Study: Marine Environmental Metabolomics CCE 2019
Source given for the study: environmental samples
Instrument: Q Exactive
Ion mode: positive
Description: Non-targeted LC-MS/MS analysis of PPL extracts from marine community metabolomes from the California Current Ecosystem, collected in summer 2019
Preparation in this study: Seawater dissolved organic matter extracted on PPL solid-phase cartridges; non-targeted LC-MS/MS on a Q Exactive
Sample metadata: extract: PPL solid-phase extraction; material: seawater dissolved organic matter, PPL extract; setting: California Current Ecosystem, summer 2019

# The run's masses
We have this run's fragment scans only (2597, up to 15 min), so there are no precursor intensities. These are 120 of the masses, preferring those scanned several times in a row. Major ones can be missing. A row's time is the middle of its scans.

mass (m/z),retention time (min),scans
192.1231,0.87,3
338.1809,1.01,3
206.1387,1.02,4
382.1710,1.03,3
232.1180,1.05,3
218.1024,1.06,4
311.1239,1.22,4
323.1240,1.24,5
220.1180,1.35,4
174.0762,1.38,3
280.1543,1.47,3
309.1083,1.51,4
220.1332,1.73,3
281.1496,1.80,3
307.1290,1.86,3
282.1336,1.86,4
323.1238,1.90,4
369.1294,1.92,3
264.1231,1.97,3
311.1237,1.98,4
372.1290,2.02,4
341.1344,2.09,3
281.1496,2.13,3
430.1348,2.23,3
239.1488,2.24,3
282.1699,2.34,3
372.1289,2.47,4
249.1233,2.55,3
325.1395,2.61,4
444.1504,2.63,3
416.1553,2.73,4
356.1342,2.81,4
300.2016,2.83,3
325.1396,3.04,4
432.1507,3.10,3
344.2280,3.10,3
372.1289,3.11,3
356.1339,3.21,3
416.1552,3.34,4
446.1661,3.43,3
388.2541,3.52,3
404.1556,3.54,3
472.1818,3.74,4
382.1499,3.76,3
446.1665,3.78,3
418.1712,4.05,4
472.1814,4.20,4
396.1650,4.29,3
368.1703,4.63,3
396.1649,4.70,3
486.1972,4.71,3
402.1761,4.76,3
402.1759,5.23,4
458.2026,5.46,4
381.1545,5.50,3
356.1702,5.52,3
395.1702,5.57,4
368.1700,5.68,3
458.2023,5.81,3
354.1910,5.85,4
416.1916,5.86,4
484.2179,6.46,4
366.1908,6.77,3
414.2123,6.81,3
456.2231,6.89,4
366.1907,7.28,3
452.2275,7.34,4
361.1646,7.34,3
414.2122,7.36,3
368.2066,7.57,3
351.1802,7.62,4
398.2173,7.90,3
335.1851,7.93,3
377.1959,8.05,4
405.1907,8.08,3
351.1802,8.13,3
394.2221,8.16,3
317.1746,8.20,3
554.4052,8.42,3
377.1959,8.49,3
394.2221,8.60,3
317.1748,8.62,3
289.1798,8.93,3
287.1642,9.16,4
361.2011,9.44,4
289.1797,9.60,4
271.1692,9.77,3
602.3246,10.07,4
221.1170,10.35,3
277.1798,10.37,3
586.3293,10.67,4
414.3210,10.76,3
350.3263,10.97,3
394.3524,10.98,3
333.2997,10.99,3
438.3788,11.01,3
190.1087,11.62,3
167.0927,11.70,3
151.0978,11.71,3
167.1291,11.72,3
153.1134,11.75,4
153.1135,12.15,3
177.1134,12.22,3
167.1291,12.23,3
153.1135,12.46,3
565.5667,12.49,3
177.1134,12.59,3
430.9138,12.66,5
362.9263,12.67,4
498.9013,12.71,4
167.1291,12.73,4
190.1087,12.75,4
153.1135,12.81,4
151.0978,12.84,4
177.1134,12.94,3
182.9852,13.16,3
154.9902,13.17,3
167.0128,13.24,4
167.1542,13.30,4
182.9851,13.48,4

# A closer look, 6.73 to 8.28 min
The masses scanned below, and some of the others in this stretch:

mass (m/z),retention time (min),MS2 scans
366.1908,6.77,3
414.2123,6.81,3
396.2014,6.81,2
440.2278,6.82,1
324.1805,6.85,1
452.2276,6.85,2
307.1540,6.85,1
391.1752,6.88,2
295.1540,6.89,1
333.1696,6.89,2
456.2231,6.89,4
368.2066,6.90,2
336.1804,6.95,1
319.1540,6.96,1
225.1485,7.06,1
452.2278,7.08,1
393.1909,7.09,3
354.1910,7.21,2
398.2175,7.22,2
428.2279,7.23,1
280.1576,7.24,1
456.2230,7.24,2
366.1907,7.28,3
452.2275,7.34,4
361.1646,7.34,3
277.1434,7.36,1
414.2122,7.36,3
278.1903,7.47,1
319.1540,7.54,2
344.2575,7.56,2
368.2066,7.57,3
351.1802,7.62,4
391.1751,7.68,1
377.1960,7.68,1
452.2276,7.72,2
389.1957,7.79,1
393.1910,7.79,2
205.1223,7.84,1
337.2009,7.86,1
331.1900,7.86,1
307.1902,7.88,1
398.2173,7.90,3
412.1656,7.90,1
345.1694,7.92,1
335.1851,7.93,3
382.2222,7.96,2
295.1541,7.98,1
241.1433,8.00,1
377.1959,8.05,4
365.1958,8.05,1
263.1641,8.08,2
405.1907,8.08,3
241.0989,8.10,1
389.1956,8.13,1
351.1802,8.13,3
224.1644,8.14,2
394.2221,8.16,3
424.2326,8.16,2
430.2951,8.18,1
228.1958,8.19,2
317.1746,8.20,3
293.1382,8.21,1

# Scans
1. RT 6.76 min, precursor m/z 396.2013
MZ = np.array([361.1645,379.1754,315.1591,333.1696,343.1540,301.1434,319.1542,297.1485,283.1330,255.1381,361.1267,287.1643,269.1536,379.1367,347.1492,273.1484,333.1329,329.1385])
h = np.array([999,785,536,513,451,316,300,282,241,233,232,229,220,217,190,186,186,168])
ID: Likely formula C20H26O7 ([M+NH4]+, ion C20H30NO7+).
Peaks:
255.1381 C17H19O2+
269.1536 C18H21O2+
273.1484 C17H21O3+
283.1330 C18H19O3+
287.1643 C18H23O3+
297.1485 C19H21O3+
301.1434 C18H21O4+
315.1591 C19H23O4+
319.1542 C18H23O5+ (loss of C2H7NO2)
329.1385 C19H21O5+
333.1329 C18H21O6+
333.1696 C19H25O5+ (loss of CH5NO2)
343.1540 C20H23O5+ (loss of 2 H2O + NH3)
347.1492 C19H23O6+
361.1645 C20H25O6+ (loss of H2O + NH3)
379.1754 C20H27O7+ (loss of NH3)

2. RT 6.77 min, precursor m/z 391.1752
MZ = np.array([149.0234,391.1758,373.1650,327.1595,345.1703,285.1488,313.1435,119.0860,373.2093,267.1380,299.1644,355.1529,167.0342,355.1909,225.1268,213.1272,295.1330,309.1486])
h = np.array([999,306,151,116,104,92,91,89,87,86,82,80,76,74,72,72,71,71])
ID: Composition C21H27O7+; not identified further.
Peaks:
119.0860 C9H11+
149.0234 C8H5O3+
167.0342 C8H7O4+
213.1272 C15H17O+
267.1380 C18H19O2+
285.1488 C18H21O3+
295.1330 C19H19O3+
299.1644 C19H23O3+ (loss of C2H4O4)
309.1486 C20H21O3+
313.1435 C19H21O4+ (loss of C2H6O3)
327.1595 C20H23O4+ (loss of CH2O2 + H2O)
345.1703 C20H25O5+ (loss of CH2O2)
373.1650 C21H25O6+ (loss of H2O)
391.1758 C21H27O7+ (precursor)

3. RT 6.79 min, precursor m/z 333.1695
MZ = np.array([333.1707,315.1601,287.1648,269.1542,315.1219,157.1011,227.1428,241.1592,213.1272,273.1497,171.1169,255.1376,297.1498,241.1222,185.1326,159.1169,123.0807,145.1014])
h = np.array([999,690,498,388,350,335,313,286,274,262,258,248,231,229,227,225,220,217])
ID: Composition C19H25O5+; not identified further.
Peaks:
123.0807 C8H11O+
157.1011 C12H13+
159.1169 C12H15+
171.1169 C13H15+
185.1326 C14H17+
213.1272 C15H17O+
227.1428 C16H19O+
241.1222 C16H17O2+ (loss of C3H8O3)
241.1592 C17H21O+ (loss of C2H4O4)
255.1376 C17H19O2+ (loss of C2H6O3)
269.1542 C18H21O2+ (loss of CH2O2 + H2O)
273.1497 C17H21O3+ (loss of C2H4O2)
287.1648 C18H23O3+ (loss of CH2O2)
297.1498 C19H21O3+ (loss of 2 H2O)
315.1601 C19H23O4+ (loss of H2O)
333.1707 C19H25O5+ (precursor)

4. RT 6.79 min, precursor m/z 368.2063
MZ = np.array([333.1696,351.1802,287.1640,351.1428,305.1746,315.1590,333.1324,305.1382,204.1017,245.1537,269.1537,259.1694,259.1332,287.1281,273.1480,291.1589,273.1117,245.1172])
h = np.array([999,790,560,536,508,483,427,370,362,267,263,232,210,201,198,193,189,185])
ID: Composition C19H30NO6+; not identified further.
Peaks:
204.1017 C12H14NO2+
245.1537 C16H21O2+
259.1332 C16H19O3+
259.1694 C17H23O2+
269.1537 C18H21O2+
273.1117 C16H17O4+
287.1281 C17H19O4+
287.1640 C18H23O3+
291.1589 C17H23O4+ (loss of C2H7NO2)
305.1382 C17H21O5+
305.1746 C18H25O4+ (loss of CH5NO2)
315.1590 C19H23O4+ (loss of 2 H2O + NH3)
333.1696 C19H25O5+ (loss of H2O + NH3)
351.1802 C19H27O6+ (loss of NH3)

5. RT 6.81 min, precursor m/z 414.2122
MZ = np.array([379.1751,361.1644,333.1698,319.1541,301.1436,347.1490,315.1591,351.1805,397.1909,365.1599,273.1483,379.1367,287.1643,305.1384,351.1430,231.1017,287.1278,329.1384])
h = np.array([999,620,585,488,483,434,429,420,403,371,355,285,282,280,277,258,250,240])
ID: Likely formula C20H28O8 ([M+NH4]+, ion C20H32NO8+).
Peaks:
273.1483 C17H21O3+
287.1278 C17H19O4+
287.1643 C18H23O3+
301.1436 C18H21O4+
305.1384 C17H21O5+
315.1591 C19H23O4+
319.1541 C18H23O5+
329.1384 C19H21O5+
333.1698 C19H25O5+
347.1490 C19H23O6+
351.1805 C19H27O6+ (loss of CH5NO2)
361.1644 C20H25O6+ (loss of 2 H2O + NH3)
365.1599 C19H25O7+
379.1751 C20H27O7+ (loss of H2O + NH3)

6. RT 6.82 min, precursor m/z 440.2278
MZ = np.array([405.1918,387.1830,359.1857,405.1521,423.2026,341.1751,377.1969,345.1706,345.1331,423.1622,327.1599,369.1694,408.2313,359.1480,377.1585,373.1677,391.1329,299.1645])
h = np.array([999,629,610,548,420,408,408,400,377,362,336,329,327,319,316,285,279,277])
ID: Likely formula C22H30O8 ([M+NH4]+, ion C22H34NO8+).
Peaks:
299.1645 C19H23O3+
327.1599 C20H23O4+
341.1751 C21H25O4+
345.1331 C19H21O6+
345.1706 C20H25O5+
359.1857 C21H27O5+
369.1694 C22H25O5+
377.1969 C21H29O6+ (loss of CH5NO2)
405.1918 C22H29O7+ (loss of H2O + NH3)
423.2026 C22H31O8+ (loss of NH3)

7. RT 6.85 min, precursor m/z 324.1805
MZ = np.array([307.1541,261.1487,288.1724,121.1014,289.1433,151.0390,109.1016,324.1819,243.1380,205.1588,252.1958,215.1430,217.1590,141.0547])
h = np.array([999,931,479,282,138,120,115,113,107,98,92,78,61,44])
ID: Likely formula C17H22O5 ([M+NH4]+, ion C17H26NO5+).
Peaks:
109.1016 C8H13+
121.1014 C9H13+
141.0547 C7H9O3+
151.0390 C8H7O3+
205.1588 C14H21O+
215.1430 C15H19O+
217.1590 C15H21O+
243.1380 C16H19O2+
252.1958 C15H26NO2+ (loss of C2O3)
261.1487 C16H21O3+ (loss of CH5NO2)
289.1433 C17H21O4+ (loss of H2O + NH3)
307.1541 C17H23O5+ (loss of NH3)
324.1819 C17H26NO5+ (precursor)

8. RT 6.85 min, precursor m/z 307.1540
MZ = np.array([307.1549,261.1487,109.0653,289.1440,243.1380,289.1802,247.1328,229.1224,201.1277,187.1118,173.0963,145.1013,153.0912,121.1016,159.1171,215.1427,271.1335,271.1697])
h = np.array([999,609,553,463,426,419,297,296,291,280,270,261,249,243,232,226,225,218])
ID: Comes out with scan 7, and the two masses fit one molecule, C17H22O5, as [M+NH4]+ there and [M+H]+ here. That would make the ion C17H23O5+.
Peaks:
109.0653 C7H9O+
121.1016 C9H13+
153.0912 C9H13O2+
159.1171 C12H15+
187.1118 C13H15O+
201.1277 C14H17O+
215.1427 C15H19O+ (loss of C2H4O4)
229.1224 C15H17O2+ (loss of C2H6O3)
243.1380 C16H19O2+ (loss of CH2O2 + H2O)
247.1328 C15H19O3+ (loss of C2H4O2)
261.1487 C16H21O3+ (loss of CH2O2)
271.1335 C17H19O3+ (loss of 2 H2O)
289.1440 C17H21O4+ (loss of H2O)
307.1549 C17H23O5+ (precursor)

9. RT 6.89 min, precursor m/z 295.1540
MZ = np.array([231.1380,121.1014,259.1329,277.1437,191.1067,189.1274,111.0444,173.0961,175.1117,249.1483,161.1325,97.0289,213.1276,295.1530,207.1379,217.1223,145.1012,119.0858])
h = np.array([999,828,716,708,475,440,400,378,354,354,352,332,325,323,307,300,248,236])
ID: Likely formula C16H22O5 ([M+H]+, ion C16H23O5+).
Peaks:
97.0289 C5H5O2+
111.0444 C6H7O2+
119.0858 C9H11+
121.1014 C9H13+
161.1325 C12H17+
175.1117 C12H15O+
189.1274 C13H17O+
191.1067 C12H15O2+
207.1379 C13H19O2+ (loss of C3H4O3)
213.1276 C15H17O+
217.1223 C14H17O2+ (loss of C2H6O3)
231.1380 C15H19O2+ (loss of CH2O2 + H2O)
249.1483 C15H21O3+ (loss of CH2O2)
259.1329 C16H19O3+ (loss of 2 H2O)
277.1437 C16H21O4+ (loss of H2O)
295.1530 C16H23O5+ (precursor)

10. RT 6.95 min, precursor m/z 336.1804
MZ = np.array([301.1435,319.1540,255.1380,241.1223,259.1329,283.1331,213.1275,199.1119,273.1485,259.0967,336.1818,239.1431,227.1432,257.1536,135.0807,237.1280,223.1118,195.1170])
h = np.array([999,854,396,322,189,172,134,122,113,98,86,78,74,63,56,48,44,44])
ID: Likely formula C18H22O5 ([M+NH4]+, ion C18H26NO5+).
Peaks:
135.0807 C9H11O+
195.1170 C15H15+
199.1119 C14H15O+
213.1275 C15H17O+
223.1118 C16H15O+
227.1432 C16H19O+
237.1280 C17H17O+
239.1431 C17H19O+
241.1223 C16H17O2+
255.1380 C17H19O2+
257.1536 C17H21O2+ (loss of CH5NO3)
259.0967 C15H15O4+
259.1329 C16H19O3+ (loss of C2H7NO2)
273.1485 C17H21O3+ (loss of CH5NO2)
283.1331 C18H19O3+ (loss of 2 H2O + NH3)
301.1435 C18H21O4+ (loss of H2O + NH3)
319.1540 C18H23O5+ (loss of NH3)
336.1818 C18H26NO5+ (precursor)

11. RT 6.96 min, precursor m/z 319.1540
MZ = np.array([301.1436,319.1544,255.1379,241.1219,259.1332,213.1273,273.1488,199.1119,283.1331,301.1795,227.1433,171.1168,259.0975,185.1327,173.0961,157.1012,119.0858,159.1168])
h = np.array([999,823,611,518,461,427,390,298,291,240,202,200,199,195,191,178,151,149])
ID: Comes out with scan 10, and together they fit one molecule, C18H22O5, as [M+NH4]+ there and [M+H]+ here. So this ion is probably C18H23O5+.
Peaks:
119.0858 C9H11+
157.1012 C12H13+
159.1168 C12H15+
171.1168 C13H15+
185.1327 C14H17+
199.1119 C14H15O+
213.1273 C15H17O+
227.1433 C16H19O+ (loss of C2H4O4)
241.1219 C16H17O2+ (loss of C2H6O3)
255.1379 C17H19O2+ (loss of CH2O2 + H2O)
259.0975 C15H15O4+ (loss of C3H8O)
259.1332 C16H19O3+ (loss of C2H4O2)
273.1488 C17H21O3+ (loss of CH2O2)
283.1331 C18H19O3+ (loss of 2 H2O)
301.1436 C18H21O4+ (loss of H2O)
319.1544 C18H23O5+ (precursor)

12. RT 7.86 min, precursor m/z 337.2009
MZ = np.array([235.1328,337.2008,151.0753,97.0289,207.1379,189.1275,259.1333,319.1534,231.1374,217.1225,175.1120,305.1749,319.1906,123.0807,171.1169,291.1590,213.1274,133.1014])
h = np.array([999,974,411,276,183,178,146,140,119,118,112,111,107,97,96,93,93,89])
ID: Composition C19H29O5+; not identified further.
Peaks:
97.0289 C5H5O2+
123.0807 C8H11O+
133.1014 C10H13+
151.0753 C9H11O2+
171.1169 C13H15+
175.1120 C12H15O+
189.1275 C13H17O+
207.1379 C13H19O2+
217.1225 C14H17O2+
231.1374 C15H19O2+
235.1328 C14H19O3+
259.1333 C16H19O3+
291.1590 C17H23O4+ (loss of C2H6O)
305.1749 C18H25O4+ (loss of CH4O)
319.1906 C19H27O4+ (loss of H2O)
337.2008 C19H29O5+ (precursor)

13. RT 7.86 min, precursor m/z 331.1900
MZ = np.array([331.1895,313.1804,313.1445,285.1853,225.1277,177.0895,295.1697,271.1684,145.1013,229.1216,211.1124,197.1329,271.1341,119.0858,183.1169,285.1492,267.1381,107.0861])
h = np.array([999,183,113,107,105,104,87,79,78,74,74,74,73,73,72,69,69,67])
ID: Composition C20H27O4+; not identified further.
Peaks:
107.0861 C8H11+
119.0858 C9H11+
183.1169 C14H15+
197.1329 C15H17+
211.1124 C15H15O+
225.1277 C16H17O+
267.1381 C18H19O2+
271.1341 C17H19O3+ (loss of C3H8O)
285.1492 C18H21O3+ (loss of C2H6O)
285.1853 C19H25O2+ (loss of CH2O2)
295.1697 C20H23O2+ (loss of 2 H2O)
313.1804 C20H25O3+ (loss of H2O)
331.1895 C20H27O4+ (precursor)

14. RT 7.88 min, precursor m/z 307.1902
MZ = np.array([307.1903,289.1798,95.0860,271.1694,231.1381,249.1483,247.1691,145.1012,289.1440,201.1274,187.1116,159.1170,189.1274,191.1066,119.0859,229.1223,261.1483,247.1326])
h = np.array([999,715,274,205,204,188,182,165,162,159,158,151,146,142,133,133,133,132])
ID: Composition C18H27O4+; not identified further.
Peaks:
95.0860 C7H11+
119.0859 C9H11+
159.1170 C12H15+
187.1116 C13H15O+
189.1274 C13H17O+
191.1066 C12H15O2+
201.1274 C14H17O+
229.1223 C15H17O2+
231.1381 C15H19O2+ (loss of C3H8O2)
247.1326 C15H19O3+ (loss of C3H8O)
247.1691 C16H23O2+ (loss of C2H4O2)
249.1483 C15H21O3+ (loss of C3H6O)
261.1483 C16H21O3+ (loss of C2H6O)
271.1694 C18H23O2+ (loss of 2 H2O)
289.1798 C18H25O3+ (loss of H2O)
307.1903 C18H27O4+ (precursor)

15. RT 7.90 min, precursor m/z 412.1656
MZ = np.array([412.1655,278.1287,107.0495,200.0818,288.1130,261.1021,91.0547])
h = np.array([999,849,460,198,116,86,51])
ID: [M+H]+ of Coelenteramide (C25H21N3O3); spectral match. O=C(Cc1ccc(O)cc1)Nc1ncc(-c2ccc(O)cc2)nc1Cc1ccccc1. Compound class: Benzene and substituted derivatives.
Peaks:
91.0547 C7H7+ benzyl/tropylium
107.0495 C7H7O+ hydroxybenzyl
200.0818 C11H10N3O+
261.1021 C17H13N2O+
278.1287 C17H16N3O+
288.1130 C18H14N3O+
412.1655 C25H22N3O3+ (precursor)

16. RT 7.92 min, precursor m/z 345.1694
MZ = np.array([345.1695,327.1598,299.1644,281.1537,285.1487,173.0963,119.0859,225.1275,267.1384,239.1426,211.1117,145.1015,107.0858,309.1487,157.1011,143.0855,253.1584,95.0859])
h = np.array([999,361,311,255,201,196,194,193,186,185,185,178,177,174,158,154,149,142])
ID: Composition C20H25O5+; not identified further.
Peaks:
95.0859 C7H11+
107.0858 C8H11+
119.0859 C9H11+
143.0855 C11H11+
157.1011 C12H13+
211.1117 C15H15O+
225.1275 C16H17O+
239.1426 C17H19O+
253.1584 C18H21O+ (loss of C2H4O4)
267.1384 C18H19O2+ (loss of C2H6O3)
281.1537 C19H21O2+ (loss of CH2O2 + H2O)
285.1487 C18H21O3+ (loss of C2H4O2)
299.1644 C19H23O3+ (loss of CH2O2)
309.1487 C20H21O3+ (loss of 2 H2O)
327.1598 C20H23O4+ (loss of H2O)
345.1695 C20H25O5+ (precursor)

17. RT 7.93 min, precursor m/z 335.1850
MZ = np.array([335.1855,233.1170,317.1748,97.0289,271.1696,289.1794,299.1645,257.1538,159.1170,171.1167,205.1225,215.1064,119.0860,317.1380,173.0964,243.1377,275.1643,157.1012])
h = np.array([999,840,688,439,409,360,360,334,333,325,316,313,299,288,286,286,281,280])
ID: Composition C19H27O5+; not identified further.
Peaks:
97.0289 C5H5O2+
119.0860 C9H11+
157.1012 C12H13+
159.1170 C12H15+
171.1167 C13H15+
205.1225 C13H17O2+
215.1064 C14H15O2+
233.1170 C14H17O3+
243.1377 C16H19O2+ (loss of C3H8O3)
257.1538 C17H21O2+ (loss of C2H6O3)
271.1696 C18H23O2+ (loss of CH2O2 + H2O)
275.1643 C17H23O3+ (loss of C2H4O2)
289.1794 C18H25O3+ (loss of CH2O2)
299.1645 C19H23O3+ (loss of 2 H2O)
317.1748 C19H25O4+ (loss of H2O)
335.1855 C19H27O5+ (precursor)

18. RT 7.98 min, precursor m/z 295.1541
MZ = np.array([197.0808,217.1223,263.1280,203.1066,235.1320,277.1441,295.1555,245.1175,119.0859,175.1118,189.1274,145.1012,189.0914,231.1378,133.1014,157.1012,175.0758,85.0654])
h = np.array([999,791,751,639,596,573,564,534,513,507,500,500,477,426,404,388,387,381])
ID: Likely formula C16H22O5 ([M+H]+, ion C16H23O5+).
Peaks:
85.0654 C5H9O+
119.0859 C9H11+
133.1014 C10H13+
157.1012 C12H13+
175.0758 C11H11O2+
175.1118 C12H15O+
189.0914 C12H13O2+
189.1274 C13H17O+
197.0808 C10H13O4+ (loss of C6H10O)
203.1066 C13H15O2+ (loss of C3H8O3)
217.1223 C14H17O2+ (loss of C2H6O3)
231.1378 C15H19O2+ (loss of CH2O2 + H2O)
245.1175 C15H17O3+
263.1280 C15H19O4+ (loss of CH4O)
277.1441 C16H21O4+ (loss of H2O)
295.1555 C16H23O5+ (precursor)

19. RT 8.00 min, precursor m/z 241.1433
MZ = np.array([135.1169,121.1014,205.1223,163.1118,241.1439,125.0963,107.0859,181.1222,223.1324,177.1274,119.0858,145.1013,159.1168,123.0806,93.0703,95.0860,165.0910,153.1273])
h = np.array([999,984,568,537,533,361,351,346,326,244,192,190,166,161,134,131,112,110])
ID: Likely formula C13H20O4 ([M+H]+, ion C13H21O4+).
Peaks:
93.0703 C7H9+
95.0860 C7H11+
107.0859 C8H11+
119.0858 C9H11+
121.1014 C9H13+
123.0806 C8H11O+
125.0963 C8H13O+
135.1169 C10H15+
153.1273 C10H17O+ (loss of C3H4O3)
159.1168 C12H15+
163.1118 C11H15O+ (loss of C2H6O3)
165.0910 C10H13O2+ (loss of C3H8O2)
177.1274 C12H17O+ (loss of CH2O2 + H2O)
181.1222 C11H17O2+ (loss of C2H4O2)
205.1223 C13H17O2+ (loss of 2 H2O)
223.1324 C13H19O3+ (loss of H2O)
241.1439 C13H21O4+ (precursor)

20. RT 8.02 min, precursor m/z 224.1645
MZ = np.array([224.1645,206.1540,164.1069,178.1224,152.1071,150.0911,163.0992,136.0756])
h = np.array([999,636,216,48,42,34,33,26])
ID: Likely formula C13H21NO2 ([M+H]+, ion C13H22NO2+).
Peaks:
136.0756 C8H10NO+ (loss of C5H12O)
150.0911 C9H12NO+ (loss of C4H10O)
152.1071 C9H14NO+ (loss of C4H8O)
164.1069 C10H14NO+ (loss of C3H8O)
178.1224 C11H16NO+ (loss of C2H6O)
206.1540 C13H20NO+ (loss of H2O)
224.1645 C13H22NO2+ (precursor)

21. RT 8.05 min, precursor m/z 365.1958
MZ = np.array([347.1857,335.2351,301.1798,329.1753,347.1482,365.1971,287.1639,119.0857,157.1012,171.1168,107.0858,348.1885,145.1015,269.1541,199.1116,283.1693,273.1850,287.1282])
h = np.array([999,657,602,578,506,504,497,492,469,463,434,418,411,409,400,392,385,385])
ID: Likely formula C20H28O6 ([M+H]+, ion C20H29O6+).
Peaks:
107.0858 C8H11+
119.0857 C9H11+
157.1012 C12H13+
171.1168 C13H15+
199.1116 C14H15O+
269.1541 C18H21O2+
273.1850 C18H25O2+ (loss of C2H4O4)
283.1693 C19H23O2+
287.1282 C17H19O4+
287.1639 C18H23O3+ (loss of C2H6O3)
301.1798 C19H25O3+ (loss of CH2O2 + H2O)
329.1753 C20H25O4+ (loss of 2 H2O)
347.1857 C20H27O5+ (loss of H2O)
365.1971 C20H29O6+ (precursor)

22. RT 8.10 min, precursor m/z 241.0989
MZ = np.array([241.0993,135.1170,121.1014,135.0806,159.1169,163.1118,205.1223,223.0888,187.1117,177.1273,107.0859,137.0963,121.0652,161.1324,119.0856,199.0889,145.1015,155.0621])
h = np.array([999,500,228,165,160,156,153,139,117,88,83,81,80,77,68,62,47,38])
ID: Composition C13H18ClO2+; not identified further.
Peaks:
107.0859 C8H11+
119.0856 C9H11+
121.0652 C8H9O+
121.1014 C9H13+
135.0806 C9H11O+
135.1170 C10H15+
137.0963 C9H13O+
155.0621 C9H12Cl+ (loss of C4H6O2)
159.1169 C12H15+ (loss of CH3ClO2)
161.1324 C12H17+ (loss of CHClO2)
163.1118 C11H15O+ (loss of C2H3ClO)
177.1273 C12H17O+ (loss of CHClO)
187.1117 C13H15O+
199.0889 C11H16ClO+ (loss of C2H2O)
205.1223 C13H17O2+ (loss of HCl)
223.0888 C13H16ClO+ (loss of H2O)
241.0993 C13H18ClO2+ (precursor)

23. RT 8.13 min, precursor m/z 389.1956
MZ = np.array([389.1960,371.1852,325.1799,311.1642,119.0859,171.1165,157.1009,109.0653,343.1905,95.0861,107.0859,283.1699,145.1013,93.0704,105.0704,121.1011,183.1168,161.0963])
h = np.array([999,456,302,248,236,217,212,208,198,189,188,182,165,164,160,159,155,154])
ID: Composition C22H29O6+; not identified further.
Peaks:
93.0704 C7H9+
95.0861 C7H11+
105.0704 C8H9+
107.0859 C8H11+
109.0653 C7H9O+
119.0859 C9H11+
121.1011 C9H13+
157.1009 C12H13+
161.0963 C11H13O+
171.1165 C13H15+
183.1168 C14H15+
283.1699 C19H23O2+
311.1642 C20H23O3+ (loss of C2H6O3)
325.1799 C21H25O3+ (loss of CH2O2 + H2O)
343.1905 C21H27O4+ (loss of CH2O2)
371.1852 C22H27O5+ (loss of H2O)
389.1960 C22H29O6+ (precursor)

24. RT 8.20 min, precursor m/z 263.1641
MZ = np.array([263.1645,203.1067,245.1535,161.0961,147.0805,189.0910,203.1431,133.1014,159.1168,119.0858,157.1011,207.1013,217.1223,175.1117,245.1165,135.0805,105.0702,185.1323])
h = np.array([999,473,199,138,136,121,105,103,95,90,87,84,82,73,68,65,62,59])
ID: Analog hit: Damsin | C=C1C(=O)OC2C1CCC(C)C1CCC(=O)C12C | [M+H]+ | delta +14.0157 | +CH2. Ion C16H23O3+, neutral C16H22O3. Treat the relationship as a lead only.
Peaks:
105.0702 C8H9+
119.0858 C9H11+
133.1014 C10H13+
135.0805 C9H11O+
147.0805 C10H11O+
157.1011 C12H13+
159.1168 C12H15+
161.0961 C11H13O+
175.1117 C12H15O+ (loss of C4H8O2)
185.1323 C14H17+ (loss of C2H6O3)
189.0910 C12H13O2+ (loss of C4H10O)
203.1067 C13H15O2+ (loss of C3H8O)
203.1431 C14H19O+ (loss of C2H4O2)
245.1535 C16H21O2+ (loss of H2O)
263.1645 C16H23O3+ (precursor)

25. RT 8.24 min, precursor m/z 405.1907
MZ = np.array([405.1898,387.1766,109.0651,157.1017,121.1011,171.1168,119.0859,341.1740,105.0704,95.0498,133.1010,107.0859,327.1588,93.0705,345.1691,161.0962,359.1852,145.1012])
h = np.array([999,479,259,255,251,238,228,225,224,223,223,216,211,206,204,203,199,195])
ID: Likely formula C22H28O7 ([M+H]+, ion C22H29O7+).
Peaks:
93.0705 C7H9+
95.0498 C6H7O+
105.0704 C8H9+
107.0859 C8H11+
109.0651 C7H9O+
119.0859 C9H11+
121.1011 C9H13+
133.1010 C10H13+
157.1017 C12H13+
161.0962 C11H13O+
171.1168 C13H15+
327.1588 C20H23O4+ (loss of C2H6O3)
359.1852 C21H27O5+ (loss of CH2O2)
405.1898 C22H29O7+ (precursor)

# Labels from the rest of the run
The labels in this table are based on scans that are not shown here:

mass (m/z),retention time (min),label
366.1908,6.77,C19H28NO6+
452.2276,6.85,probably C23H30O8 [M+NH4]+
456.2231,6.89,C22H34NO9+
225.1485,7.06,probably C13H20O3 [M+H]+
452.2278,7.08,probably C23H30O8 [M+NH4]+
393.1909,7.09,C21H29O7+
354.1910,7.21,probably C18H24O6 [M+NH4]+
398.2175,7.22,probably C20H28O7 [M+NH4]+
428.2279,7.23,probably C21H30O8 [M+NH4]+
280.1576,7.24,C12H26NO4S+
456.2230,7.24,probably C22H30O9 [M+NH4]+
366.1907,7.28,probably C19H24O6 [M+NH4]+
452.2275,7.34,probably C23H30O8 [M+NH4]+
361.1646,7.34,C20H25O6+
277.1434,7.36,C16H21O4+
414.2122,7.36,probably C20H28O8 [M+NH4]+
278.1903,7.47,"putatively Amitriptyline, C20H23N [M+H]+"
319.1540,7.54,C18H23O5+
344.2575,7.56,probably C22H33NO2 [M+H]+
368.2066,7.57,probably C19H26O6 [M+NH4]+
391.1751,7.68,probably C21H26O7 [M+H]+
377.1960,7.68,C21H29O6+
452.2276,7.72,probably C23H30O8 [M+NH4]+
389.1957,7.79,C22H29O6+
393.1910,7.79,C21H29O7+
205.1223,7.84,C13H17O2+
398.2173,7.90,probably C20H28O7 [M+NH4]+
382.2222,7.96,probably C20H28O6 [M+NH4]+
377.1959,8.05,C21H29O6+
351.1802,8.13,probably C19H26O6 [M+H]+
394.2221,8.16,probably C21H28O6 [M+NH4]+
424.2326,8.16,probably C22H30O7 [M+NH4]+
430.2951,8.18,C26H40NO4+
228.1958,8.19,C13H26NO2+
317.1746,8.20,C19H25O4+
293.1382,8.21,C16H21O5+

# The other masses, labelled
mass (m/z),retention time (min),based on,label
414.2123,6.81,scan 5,probably C20H28O8 [M+NH4]+
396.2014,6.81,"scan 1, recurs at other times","probably C20H26O7 [M+NH4]+ (perhaps background, or a peak's tail)"
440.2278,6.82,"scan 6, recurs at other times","probably C22H30O8 [M+NH4]+ (perhaps background, or a peak's tail)"
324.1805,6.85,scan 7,probably C17H22O5 [M+NH4]+
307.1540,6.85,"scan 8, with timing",probably [M+H]+ of the molecule that gives 324.1805 (C17H22O5)
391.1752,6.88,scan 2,C21H27O7+
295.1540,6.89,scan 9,probably C16H22O5 [M+H]+
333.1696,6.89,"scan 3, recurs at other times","C19H25O5+ (perhaps background, or a peak's tail)"
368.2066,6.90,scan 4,C19H30NO6+
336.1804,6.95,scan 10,probably C18H22O5 [M+NH4]+
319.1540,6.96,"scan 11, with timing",probably [M+H]+ of the molecule that gives 336.1804 (C18H22O5)
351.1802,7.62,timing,probably [M+H]+ of the molecule that gives 368.2066 (C19H26O6)
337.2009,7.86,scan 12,C19H29O5+
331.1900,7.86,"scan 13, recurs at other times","C20H27O4+ (perhaps background, or a peak's tail)"
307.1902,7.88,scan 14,C18H27O4+
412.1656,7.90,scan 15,"putatively Coelenteramide, C25H21N3O3 [M+H]+"
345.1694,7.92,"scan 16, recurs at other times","C20H25O5+ (perhaps background, or a peak's tail)"
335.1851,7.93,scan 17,C19H27O5+
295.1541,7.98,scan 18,probably C16H22O5 [M+H]+
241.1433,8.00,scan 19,probably C13H20O4 [M+H]+
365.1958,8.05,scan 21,probably C20H28O6 [M+H]+
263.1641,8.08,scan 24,probably C16H22O3 [M+H]+
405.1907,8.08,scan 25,probably C22H28O7 [M+H]+
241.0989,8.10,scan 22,C13H18ClO2+
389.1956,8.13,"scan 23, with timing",probably [M+H-H2O]+ of the molecule that gives 424.2326 (C22H30O7)
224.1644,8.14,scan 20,probably C13H21NO2 [M+H]+

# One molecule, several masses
- At 6.85 min, 2 masses probably come from one molecule, C17H22O5: 324.1805 [M+NH4]+ and 307.1540 [M+H]+.
- At 6.95 min, 2 masses probably come from one molecule, C18H22O5: 336.1804 [M+NH4]+ and 319.1540 [M+H]+.
- At 7.57 min, 2 masses probably come from one molecule, C19H26O6: 368.2066 [M+NH4]+ and 351.1802 [M+H]+.
- At 8.16 min, 2 masses probably come from one molecule, C22H30O7: 424.2326 [M+NH4]+ and 389.1956 [M+H-H2O]+.